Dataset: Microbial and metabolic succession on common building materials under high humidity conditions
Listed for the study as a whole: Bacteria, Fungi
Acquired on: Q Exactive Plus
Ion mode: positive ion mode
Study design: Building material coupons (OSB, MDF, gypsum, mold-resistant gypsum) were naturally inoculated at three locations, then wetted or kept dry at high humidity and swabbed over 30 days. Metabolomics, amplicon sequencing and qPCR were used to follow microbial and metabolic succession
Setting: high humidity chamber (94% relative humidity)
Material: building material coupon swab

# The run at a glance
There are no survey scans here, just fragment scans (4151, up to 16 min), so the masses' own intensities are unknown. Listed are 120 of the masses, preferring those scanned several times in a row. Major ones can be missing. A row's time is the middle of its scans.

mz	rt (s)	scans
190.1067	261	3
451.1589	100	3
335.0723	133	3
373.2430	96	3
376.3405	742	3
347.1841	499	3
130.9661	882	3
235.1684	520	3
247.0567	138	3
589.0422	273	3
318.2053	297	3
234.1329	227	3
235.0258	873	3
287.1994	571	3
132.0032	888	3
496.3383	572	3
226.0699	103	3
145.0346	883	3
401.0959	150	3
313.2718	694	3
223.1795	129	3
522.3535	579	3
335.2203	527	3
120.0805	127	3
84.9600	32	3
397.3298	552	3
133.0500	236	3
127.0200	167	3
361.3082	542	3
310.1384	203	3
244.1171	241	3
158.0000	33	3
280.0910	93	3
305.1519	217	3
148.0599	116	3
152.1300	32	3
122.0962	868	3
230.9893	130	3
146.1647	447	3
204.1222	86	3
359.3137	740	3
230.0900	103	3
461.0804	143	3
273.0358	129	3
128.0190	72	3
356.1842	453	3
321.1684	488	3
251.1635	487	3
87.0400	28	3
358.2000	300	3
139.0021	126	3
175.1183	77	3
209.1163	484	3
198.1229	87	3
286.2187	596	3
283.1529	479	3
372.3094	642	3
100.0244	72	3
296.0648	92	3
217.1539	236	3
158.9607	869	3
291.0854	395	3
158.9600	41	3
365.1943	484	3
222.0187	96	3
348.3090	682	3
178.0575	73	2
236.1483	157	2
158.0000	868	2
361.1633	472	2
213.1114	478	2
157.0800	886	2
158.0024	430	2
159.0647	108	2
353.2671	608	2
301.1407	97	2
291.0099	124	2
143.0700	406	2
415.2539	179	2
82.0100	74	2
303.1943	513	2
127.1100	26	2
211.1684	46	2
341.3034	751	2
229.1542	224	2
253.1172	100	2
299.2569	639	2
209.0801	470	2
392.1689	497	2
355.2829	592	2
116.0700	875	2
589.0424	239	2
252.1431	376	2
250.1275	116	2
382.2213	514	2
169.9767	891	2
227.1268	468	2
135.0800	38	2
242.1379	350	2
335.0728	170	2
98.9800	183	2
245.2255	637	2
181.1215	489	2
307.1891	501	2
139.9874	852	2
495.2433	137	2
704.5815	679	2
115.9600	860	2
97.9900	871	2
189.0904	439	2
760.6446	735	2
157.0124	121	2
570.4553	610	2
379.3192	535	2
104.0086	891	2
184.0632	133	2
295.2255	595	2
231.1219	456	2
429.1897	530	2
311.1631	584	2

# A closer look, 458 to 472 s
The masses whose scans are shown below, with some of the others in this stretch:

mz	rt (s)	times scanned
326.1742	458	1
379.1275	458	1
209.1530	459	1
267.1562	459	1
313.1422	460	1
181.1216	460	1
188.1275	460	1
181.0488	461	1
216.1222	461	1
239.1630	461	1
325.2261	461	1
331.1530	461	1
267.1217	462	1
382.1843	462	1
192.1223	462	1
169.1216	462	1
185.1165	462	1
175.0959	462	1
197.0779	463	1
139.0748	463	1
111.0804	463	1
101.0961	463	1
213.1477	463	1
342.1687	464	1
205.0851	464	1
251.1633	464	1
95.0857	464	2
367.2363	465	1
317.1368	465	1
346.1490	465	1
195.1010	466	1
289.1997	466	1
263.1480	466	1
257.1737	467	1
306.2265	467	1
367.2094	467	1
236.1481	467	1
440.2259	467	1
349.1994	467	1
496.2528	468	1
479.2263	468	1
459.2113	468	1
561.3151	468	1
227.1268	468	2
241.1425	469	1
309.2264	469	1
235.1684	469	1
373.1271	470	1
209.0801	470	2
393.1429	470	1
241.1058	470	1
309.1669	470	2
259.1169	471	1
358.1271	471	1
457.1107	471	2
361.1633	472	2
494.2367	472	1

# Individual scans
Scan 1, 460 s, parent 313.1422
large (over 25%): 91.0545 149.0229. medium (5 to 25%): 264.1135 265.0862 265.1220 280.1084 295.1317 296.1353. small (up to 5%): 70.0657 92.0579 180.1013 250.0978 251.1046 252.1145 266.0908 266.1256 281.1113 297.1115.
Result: The ion is C19H21O4+. Confidence 1.00. Likely class: Benzene and substituted derivatives.
Annotated peaks: 91.0545 C7H7+; 149.0229 C8H5O3+; 265.0862 C17H13O3+; 265.1220 C18H17O2+; 280.1084 C18H16O3+•; 295.1317 C19H19O3+

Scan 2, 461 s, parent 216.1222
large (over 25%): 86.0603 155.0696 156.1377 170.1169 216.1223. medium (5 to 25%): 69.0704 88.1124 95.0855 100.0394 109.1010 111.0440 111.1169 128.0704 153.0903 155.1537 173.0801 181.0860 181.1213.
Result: C10H18NO4+; most likely C10H17NO4 as [M+H]+. No structure assigned. Confidence 0.83.
Annotated peaks: 69.0704 C5H9+; 86.0603 C4H8NO+; 88.1124 C5H14N+; 95.0855 C7H11+; 100.0394 C4H6NO2+; 109.1010 C8H13+; 111.0440 C6H7O2+; 111.1169 C8H15+; 128.0704 C6H10NO2+; 153.0903 C9H13O2+; 155.0696 C8H11O3+; 170.1169 C9H16NO2+; 173.0801 C8H13O4+; 181.0860 C10H13O3+; 216.1223 C10H18NO4+ precursor

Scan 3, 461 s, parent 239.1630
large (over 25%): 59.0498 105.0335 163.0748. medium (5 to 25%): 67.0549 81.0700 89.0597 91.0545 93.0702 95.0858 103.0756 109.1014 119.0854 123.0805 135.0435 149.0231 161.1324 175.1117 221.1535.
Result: C14H23O3+; most likely C14H22O3 as [M+H]+. No structure assigned. Confidence 0.72.
Annotated peaks: 59.0498 C3H7O+; 67.0549 C5H7+; 81.0700 C6H9+; 91.0545 C7H7+; 93.0702 C7H9+; 95.0858 C7H11+; 103.0756 C5H11O2+; 105.0335 C7H5O+; 109.1014 C8H13+; 119.0854 C9H11+; 123.0805 C8H11O+; 161.1324 C12H17+; 175.1117 C12H15O+; 221.1535 C14H21O2+

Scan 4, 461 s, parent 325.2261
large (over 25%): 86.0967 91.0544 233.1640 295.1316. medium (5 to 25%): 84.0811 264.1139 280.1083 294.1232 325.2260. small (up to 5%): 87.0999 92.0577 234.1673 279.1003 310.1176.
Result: [M]+ of C21H29N2O, probably Denatonium, CC[N+](CC)(CC(=O)Nc1c(C)cccc1C)Cc1ccccc1. Confidence 0.88. Likely class: Carboxylic acids and derivatives.
Annotated peaks: 84.0811 C5H10N+; 86.0967 C5H12N+; 91.0544 C7H7+ benzyl/tropylium; 233.1640 C14H21N2O+; 325.2260 C21H29N2O+ precursor
Candidates for C21H29N2O [M]+, with the chance of each: Denatonium, CC[N+](CC)(CC(=O)Nc1c(C)cccc1C)Cc1ccccc1: 88%; other: 12%

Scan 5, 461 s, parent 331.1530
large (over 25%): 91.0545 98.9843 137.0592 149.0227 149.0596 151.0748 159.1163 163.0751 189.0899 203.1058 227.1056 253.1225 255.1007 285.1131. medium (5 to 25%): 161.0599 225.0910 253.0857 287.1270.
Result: C19H23O5+; most likely C19H22O5 as [M+H]+. No structure assigned. Confidence 0.93.
Annotated peaks: 91.0545 C7H7+; 137.0592 C8H9O2+; 149.0227 C8H5O3+; 149.0596 C9H9O2+; 151.0748 C9H11O2+; 159.1163 C12H15+; 161.0599 C10H9O2+; 163.0751 C10H11O2+; 203.1058 C13H15O2+; 225.0910 C15H13O2+; 227.1056 C15H15O2+; 253.0857 C16H13O3+; 253.1225 C17H17O2+; 255.1007 C16H15O3+; 285.1131 C17H17O4+; 287.1270 C17H19O4+

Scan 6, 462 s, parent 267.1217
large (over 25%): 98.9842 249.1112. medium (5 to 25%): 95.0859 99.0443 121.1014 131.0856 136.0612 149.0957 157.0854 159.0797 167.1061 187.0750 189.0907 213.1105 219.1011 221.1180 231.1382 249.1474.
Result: C14H19O5+; most likely C14H18O5 as [M+H]+. No structure assigned. Confidence 0.92.
Annotated peaks: 95.0859 C7H11+; 99.0443 C5H7O2+; 121.1014 C9H13+; 131.0856 C10H11+; 149.0957 C10H13O+; 157.0854 C8H13O3+; 159.0797 C11H11O+; 167.1061 C10H15O2+; 187.0750 C12H11O2+; 189.0907 C12H13O2+; 219.1011 C13H15O3+; 221.1180 C13H17O3+; 249.1112 C14H17O4+
Candidates for C14H18O5 [M+H]+, with the chance of each: 3-methoxyl-botryosphaerone D, CCc1c(OC)cc2c(c1O)C(=O)CC(OC)C2O: 9%; COc1cc2c(c(O)c1C(C)OC)C(=O)CCC2O: 3%; other: 88%

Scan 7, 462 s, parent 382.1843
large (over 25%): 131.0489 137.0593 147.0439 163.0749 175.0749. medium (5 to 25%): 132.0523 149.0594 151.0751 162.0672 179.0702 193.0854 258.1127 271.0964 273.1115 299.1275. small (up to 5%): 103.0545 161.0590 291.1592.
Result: C19H28NO7+; most likely C19H24O7 as [M+NH4]+. No structure assigned. Confidence 0.98.
Annotated peaks: 131.0489 C9H7O+; 137.0593 C8H9O2+; 147.0439 C9H7O2+; 149.0594 C9H9O2+; 151.0751 C9H11O2+; 162.0672 C10H10O2+•; 163.0749 C10H11O2+; 175.0749 C11H11O2+; 179.0702 C10H11O3+; 193.0854 C11H13O3+; 271.0964 C16H15O4+; 273.1115 C16H17O4+; 299.1275 C18H19O4+
Candidates for C19H24O7 [M+NH4]+, with the chance of each: COc1cc(C(O)C(CO)Oc2ccc(CCCO)cc2O)ccc1O: 21%; other: 79%

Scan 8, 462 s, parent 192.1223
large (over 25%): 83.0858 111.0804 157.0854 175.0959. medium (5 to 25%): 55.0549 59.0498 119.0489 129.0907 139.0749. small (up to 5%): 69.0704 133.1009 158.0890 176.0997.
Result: C8H18NO4+; most likely C8H14O4 as [M+NH4]+. No structure assigned. Confidence 0.99.
Annotated peaks: 55.0549 C4H7+; 59.0498 C3H7O+; 69.0704 C5H9+; 83.0858 C6H11+; 111.0804 C7H11O+; 129.0907 C7H13O2+; 139.0749 C8H11O2+; 157.0854 C8H13O3+; 175.0959 C8H15O4+

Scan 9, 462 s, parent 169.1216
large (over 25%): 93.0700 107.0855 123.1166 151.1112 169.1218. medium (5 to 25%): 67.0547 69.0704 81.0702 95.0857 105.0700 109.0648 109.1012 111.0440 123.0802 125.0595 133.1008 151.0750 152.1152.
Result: The ion is C10H17O2+. Confidence 1.00.
Annotated peaks: 67.0547 C5H7+; 69.0704 C5H9+; 81.0702 C6H9+; 93.0700 C7H9+; 95.0857 C7H11+; 105.0700 C8H9+; 107.0855 C8H11+; 109.0648 C7H9O+; 109.1012 C8H13+; 111.0440 C6H7O2+; 123.0802 C8H11O+; 123.1166 C9H15+; 125.0595 C7H9O2+; 133.1008 C10H13+; 151.1112 C10H15O+; 169.1218 C10H17O2+ precursor

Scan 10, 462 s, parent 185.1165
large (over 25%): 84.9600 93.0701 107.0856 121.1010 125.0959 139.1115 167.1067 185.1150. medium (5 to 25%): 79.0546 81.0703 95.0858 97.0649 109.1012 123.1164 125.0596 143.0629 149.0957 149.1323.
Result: The ion is C10H17O3+. Confidence 0.99.
Annotated peaks: 79.0546 C6H7+; 81.0703 C6H9+; 93.0701 C7H9+; 95.0858 C7H11+; 97.0649 C6H9O+; 107.0856 C8H11+; 109.1012 C8H13+; 121.1010 C9H13+; 123.1164 C9H15+; 125.0596 C7H9O2+; 125.0959 C8H13O+; 139.1115 C9H15O+; 149.0957 C10H13O+; 167.1067 C10H15O2+; 185.1150 C10H17O3+ precursor

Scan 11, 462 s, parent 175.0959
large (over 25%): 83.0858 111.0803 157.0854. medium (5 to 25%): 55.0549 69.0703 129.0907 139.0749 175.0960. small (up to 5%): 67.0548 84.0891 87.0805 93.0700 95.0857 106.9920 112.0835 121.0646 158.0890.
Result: Comes out with scan 8, and together they fit one molecule, C8H14O4, as [M+NH4]+ there and [M+H]+ here. The ion is then C8H15O4+.
Annotated peaks: 55.0549 C4H7+; 69.0703 C5H9+; 83.0858 C6H11+; 93.0700 C7H9+; 111.0803 C7H11O+; 129.0907 C7H13O2+; 139.0749 C8H11O2+; 157.0854 C8H13O3+; 175.0960 C8H15O4+ precursor

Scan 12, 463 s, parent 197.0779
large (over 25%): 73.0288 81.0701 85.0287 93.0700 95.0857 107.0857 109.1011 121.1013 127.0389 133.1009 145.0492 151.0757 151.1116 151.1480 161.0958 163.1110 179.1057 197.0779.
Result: Appears at about the same time as scan 8, and the two masses fit one molecule, C8H14O4, as [M+NH4]+ there and [M+Na]+ here. Without that clue: By mass alone: 127.0389 C6H7O3+, 95.0857 C7H11+, 85.0287 C4H5O2+, 81.0701 C6H9+, 73.0288 C3H5O2+. No confident formula. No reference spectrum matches.

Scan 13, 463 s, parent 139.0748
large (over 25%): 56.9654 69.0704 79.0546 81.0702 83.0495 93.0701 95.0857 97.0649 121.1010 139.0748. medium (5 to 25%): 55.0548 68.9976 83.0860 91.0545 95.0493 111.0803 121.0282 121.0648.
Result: The ion is C8H11O2+. Confidence 1.00.
Annotated peaks: 55.0548 C4H7+; 68.9976 C3HO2+; 69.0704 C5H9+; 79.0546 C6H7+; 81.0702 C6H9+; 83.0495 C5H7O+; 83.0860 C6H11+; 91.0545 C7H7+; 93.0701 C7H9+; 95.0493 C6H7O+; 95.0857 C7H11+; 97.0649 C6H9O+; 111.0803 C7H11O+; 121.0648 C8H9O+; 139.0748 C8H11O2+ precursor

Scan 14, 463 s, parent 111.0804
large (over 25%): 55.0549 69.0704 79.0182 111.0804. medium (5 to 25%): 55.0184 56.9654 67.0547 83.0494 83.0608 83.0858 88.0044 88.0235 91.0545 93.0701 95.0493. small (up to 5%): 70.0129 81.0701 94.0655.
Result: The ion is C7H11O+. Confidence 0.99.
Annotated peaks: 55.0184 C3H3O+; 55.0549 C4H7+; 67.0547 C5H7+; 69.0704 C5H9+; 81.0701 C6H9+; 83.0494 C5H7O+; 83.0858 C6H11+; 93.0701 C7H9+; 95.0493 C6H7O+; 111.0804 C7H11O+ precursor

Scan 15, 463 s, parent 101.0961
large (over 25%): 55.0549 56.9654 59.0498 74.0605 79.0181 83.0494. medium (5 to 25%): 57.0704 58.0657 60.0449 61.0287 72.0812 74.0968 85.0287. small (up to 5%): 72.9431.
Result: The ion is C6H13O+. This scan alone may not settle the call.

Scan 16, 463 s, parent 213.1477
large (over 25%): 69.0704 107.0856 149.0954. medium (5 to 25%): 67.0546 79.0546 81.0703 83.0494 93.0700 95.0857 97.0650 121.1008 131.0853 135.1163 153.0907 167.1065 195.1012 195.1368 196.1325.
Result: The ion is C12H21O3+. Confidence 1.00.
Annotated peaks: 67.0546 C5H7+; 69.0704 C5H9+; 79.0546 C6H7+; 81.0703 C6H9+; 83.0494 C5H7O+; 93.0700 C7H9+; 95.0857 C7H11+; 97.0650 C6H9O+; 107.0856 C8H11+; 121.1008 C9H13+; 131.0853 C10H11+; 135.1163 C10H15+; 149.0954 C10H13O+; 153.0907 C9H13O2+; 167.1065 C10H15O2+

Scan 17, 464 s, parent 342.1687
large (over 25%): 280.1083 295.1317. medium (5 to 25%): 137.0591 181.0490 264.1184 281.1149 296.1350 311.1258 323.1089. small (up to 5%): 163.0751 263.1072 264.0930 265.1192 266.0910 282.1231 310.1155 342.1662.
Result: The ion is C20H24NO4+. Confidence 1.00.
Annotated peaks: 137.0591 C8H9O2+; 181.0490 C9H9O4+; 280.1083 C18H16O3+•; 295.1317 C19H19O3+; 342.1662 C20H24NO4+ precursor

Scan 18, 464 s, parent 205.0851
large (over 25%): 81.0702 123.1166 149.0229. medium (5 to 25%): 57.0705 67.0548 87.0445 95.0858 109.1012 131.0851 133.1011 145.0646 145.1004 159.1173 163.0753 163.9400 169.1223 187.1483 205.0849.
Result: The ion is C12H13O3+. Confidence 0.95.
Annotated peaks: 57.0705 C4H9+; 67.0548 C5H7+; 81.0702 C6H9+; 87.0445 C4H7O2+; 131.0851 C10H11+; 133.1011 C10H13+; 145.0646 C10H9O+; 149.0229 C8H5O3+; 163.0753 C10H11O2+; 205.0849 C12H13O3+ precursor
Candidates for C12H12O3 [M+H]+, with the chance of each: 3-(acetoxymethyl)-6-methylbenzofuran, CC(=O)OCc1coc2cc(C)ccc12: 16%; other: 84%

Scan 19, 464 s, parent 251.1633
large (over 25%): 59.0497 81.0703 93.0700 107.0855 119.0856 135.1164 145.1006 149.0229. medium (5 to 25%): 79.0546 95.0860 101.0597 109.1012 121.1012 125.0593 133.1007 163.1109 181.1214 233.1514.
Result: C15H23O3+; most likely C15H22O3 as [M+H]+. No structure assigned. Confidence 0.93.
Annotated peaks: 59.0497 C3H7O+; 79.0546 C6H7+; 81.0703 C6H9+; 93.0700 C7H9+; 95.0860 C7H11+; 101.0597 C5H9O2+; 107.0855 C8H11+; 109.1012 C8H13+; 119.0856 C9H11+; 121.1012 C9H13+; 125.0593 C7H9O2+; 133.1007 C10H13+; 135.1164 C10H15+; 145.1006 C11H13+; 163.1109 C11H15O+; 181.1214 C11H17O2+

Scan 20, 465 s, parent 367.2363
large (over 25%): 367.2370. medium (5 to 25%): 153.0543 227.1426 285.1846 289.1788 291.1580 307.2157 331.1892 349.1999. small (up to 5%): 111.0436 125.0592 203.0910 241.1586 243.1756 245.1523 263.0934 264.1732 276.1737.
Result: Ion formula probably C23H31N2O2+. This scan alone may not settle the call.

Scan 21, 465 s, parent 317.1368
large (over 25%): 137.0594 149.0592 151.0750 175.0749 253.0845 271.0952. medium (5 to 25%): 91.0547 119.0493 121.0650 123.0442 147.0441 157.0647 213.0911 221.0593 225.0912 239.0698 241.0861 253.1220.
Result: C18H21O5+; most likely C18H20O5 as [M+H]+. No structure assigned. Confidence 0.94.
Annotated peaks: 91.0547 C7H7+; 119.0493 C8H7O+; 121.0650 C8H9O+; 123.0442 C7H7O2+; 137.0594 C8H9O2+; 147.0441 C9H7O2+; 149.0592 C9H9O2+; 151.0750 C9H11O2+; 157.0647 C11H9O+; 175.0749 C11H11O2+; 213.0911 C14H13O2+; 221.0593 C15H9O2+; 225.0912 C15H13O2+; 239.0698 C15H11O3+; 241.0861 C15H13O3+; 253.1220 C17H17O2+; 271.0952 C16H15O4+

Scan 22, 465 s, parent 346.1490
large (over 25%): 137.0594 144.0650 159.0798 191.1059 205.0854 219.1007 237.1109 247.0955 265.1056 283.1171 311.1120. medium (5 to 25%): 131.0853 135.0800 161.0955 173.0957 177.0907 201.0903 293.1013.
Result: Precursor loses H2O + NH3 to 311.1120. Tentative formulas, best first: C15H24NO8+, score 0.87. If right, neutral C15H20O8, [M+NH4]+. Assuming C15H24NO8+: peaks explained: 311.1120 C15H19O7+, 293.1013 C15H17O6+, 283.1171 C14H19O6+, 247.0955 C14H15O4+, 237.1109 C13H17O4+, 219.1007 C13H15O3+, 205.0854 C12H13O3+, 201.0903 C13H13O2+, 191.1059 C12H15O2+, 177.0907 C11H13O2+, 173.0957 C12H13O+, 161.0955 C11H13O+, 159.0798 C11H11O+, 137.0594 C8H9O2+, 135.0800 C9H11O+, 131.0853 C10H11+. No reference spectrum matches.

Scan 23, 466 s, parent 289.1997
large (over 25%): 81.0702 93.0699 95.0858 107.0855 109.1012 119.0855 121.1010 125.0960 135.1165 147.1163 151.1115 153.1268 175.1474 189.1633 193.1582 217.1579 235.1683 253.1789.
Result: C15H29O5+; most likely C15H28O5 as [M+H]+. No structure assigned. Confidence 0.93.
Annotated peaks: 81.0702 C6H9+; 93.0699 C7H9+; 95.0858 C7H11+; 107.0855 C8H11+; 109.1012 C8H13+; 119.0855 C9H11+; 121.1010 C9H13+; 125.0960 C8H13O+; 135.1165 C10H15+; 147.1163 C11H15+; 151.1115 C10H15O+; 153.1268 C10H17O+; 175.1474 C13H19+; 189.1633 C14H21+; 193.1582 C13H21O+; 217.1579 C15H21O+; 235.1683 C15H23O2+; 253.1789 C15H25O3+

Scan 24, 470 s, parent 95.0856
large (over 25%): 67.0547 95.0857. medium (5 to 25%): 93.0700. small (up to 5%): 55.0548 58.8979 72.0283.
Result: The ion is C7H11+. Confidence 0.99.
Annotated peaks: 55.0548 C4H7+; 67.0547 C5H7+; 95.0857 C7H11+ precursor

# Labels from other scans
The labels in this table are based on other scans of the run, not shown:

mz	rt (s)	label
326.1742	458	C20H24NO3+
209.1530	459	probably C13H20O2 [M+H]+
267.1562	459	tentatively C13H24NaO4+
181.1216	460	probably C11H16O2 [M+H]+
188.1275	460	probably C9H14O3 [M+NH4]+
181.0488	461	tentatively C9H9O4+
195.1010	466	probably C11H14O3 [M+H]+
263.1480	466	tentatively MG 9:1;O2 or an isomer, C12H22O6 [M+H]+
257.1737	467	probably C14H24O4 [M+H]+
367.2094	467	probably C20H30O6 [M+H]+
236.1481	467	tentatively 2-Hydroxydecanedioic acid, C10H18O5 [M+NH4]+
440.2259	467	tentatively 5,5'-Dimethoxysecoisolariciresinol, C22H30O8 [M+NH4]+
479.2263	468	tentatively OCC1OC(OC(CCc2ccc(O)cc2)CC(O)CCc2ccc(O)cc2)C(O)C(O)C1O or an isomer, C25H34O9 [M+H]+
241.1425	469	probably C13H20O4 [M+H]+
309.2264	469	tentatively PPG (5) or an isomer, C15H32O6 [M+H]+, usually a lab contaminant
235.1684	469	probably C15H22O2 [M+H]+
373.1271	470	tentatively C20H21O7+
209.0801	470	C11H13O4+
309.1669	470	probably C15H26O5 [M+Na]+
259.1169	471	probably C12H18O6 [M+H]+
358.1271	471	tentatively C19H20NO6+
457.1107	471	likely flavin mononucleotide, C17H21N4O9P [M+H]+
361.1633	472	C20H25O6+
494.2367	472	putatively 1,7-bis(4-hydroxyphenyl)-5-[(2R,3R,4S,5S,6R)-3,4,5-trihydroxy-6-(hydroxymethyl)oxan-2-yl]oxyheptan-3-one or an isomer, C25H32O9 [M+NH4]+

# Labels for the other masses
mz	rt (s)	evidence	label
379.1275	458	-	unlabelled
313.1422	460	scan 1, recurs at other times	C19H21O4+ (perhaps background, or a peak's tail)
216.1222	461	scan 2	probably C10H17NO4 [M+H]+
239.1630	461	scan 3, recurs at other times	probably C14H22O3 [M+H]+ (perhaps background, or a peak's tail)
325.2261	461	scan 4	likely Denatonium, C21H29N2O [M]+, usually a lab contaminant
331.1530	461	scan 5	probably C19H22O5 [M+H]+
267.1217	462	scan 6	probably C14H18O5 [M+H]+
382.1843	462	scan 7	probably C19H24O7 [M+NH4]+
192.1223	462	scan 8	probably C8H14O4 [M+NH4]+
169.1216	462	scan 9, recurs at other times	C10H17O2+ (perhaps background, or a peak's tail)
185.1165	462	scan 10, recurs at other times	C10H17O3+ (perhaps background, or a peak's tail)
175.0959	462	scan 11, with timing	probably [M+H]+ of the molecule that gives 192.1223 (C8H14O4)
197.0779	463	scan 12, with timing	probably [M+Na]+ of the molecule that gives 192.1223 (C8H14O4)
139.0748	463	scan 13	C8H11O2+
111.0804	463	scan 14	C7H11O+
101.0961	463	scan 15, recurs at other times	probably C6H13O+ (perhaps background, or a peak's tail)
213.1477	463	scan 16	C12H21O3+
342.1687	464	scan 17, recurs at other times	C20H24NO4+ (perhaps background, or a peak's tail)
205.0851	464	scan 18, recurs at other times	C12H13O3+ (perhaps background, or a peak's tail)
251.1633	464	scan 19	probably C15H22O3 [M+H]+
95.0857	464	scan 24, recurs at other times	C7H11+ (perhaps background, or a peak's tail)
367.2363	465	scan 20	tentatively C23H31N2O2+
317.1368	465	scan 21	probably C18H20O5 [M+H]+
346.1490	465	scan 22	unlabelled
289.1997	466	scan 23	probably C15H28O5 [M+H]+
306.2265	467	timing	probably [M+NH4]+ of the molecule that gives 289.1997 (C15H28O5)
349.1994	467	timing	probably [M+H-H2O]+ of the molecule that gives 367.2094 (C20H30O6)
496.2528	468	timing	probably [M+NH4]+ of the molecule that gives 479.2263 (C25H34O9)
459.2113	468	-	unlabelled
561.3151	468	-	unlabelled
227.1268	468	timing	probably [M+H-2H2O]+ of the molecule that gives 263.1480 (tentatively MG 9:1;O2 or an isomer)
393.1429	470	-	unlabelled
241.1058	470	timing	probably [M+H-H2O]+ of the molecule that gives 259.1169 (C12H18O6)

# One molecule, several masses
- At 462 s, 3 masses probably come from one molecule, C8H14O4: 192.1223 [M+NH4]+, 175.0959 [M+H]+ and 197.0779 [M+Na]+.
- At 466 s, 2 masses probably come from one molecule, C15H28O5: 289.1997 [M+H]+ and 306.2265 [M+NH4]+.
- At 466 s, 2 masses probably come from one molecule, tentatively MG 9:1;O2 or an isomer (C12H22O6): 263.1480 [M+H]+ and 227.1268 [M+H-2H2O]+.
- At 467 s, 2 masses probably come from one molecule, C20H30O6: 367.2094 [M+H]+ and 349.1994 [M+H-H2O]+.
- At 468 s, 2 masses probably come from one molecule, tentatively OCC1OC(OC(CCc2ccc(O)cc2)CC(O)CCc2ccc(O)cc2)C(O)C(O)C1O or an isomer (C25H34O9): 479.2263 [M+H]+ and 496.2528 [M+NH4]+.
- At 471 s, 2 masses probably come from one molecule, C12H18O6: 259.1169 [M+H]+ and 241.1058 [M+H-H2O]+.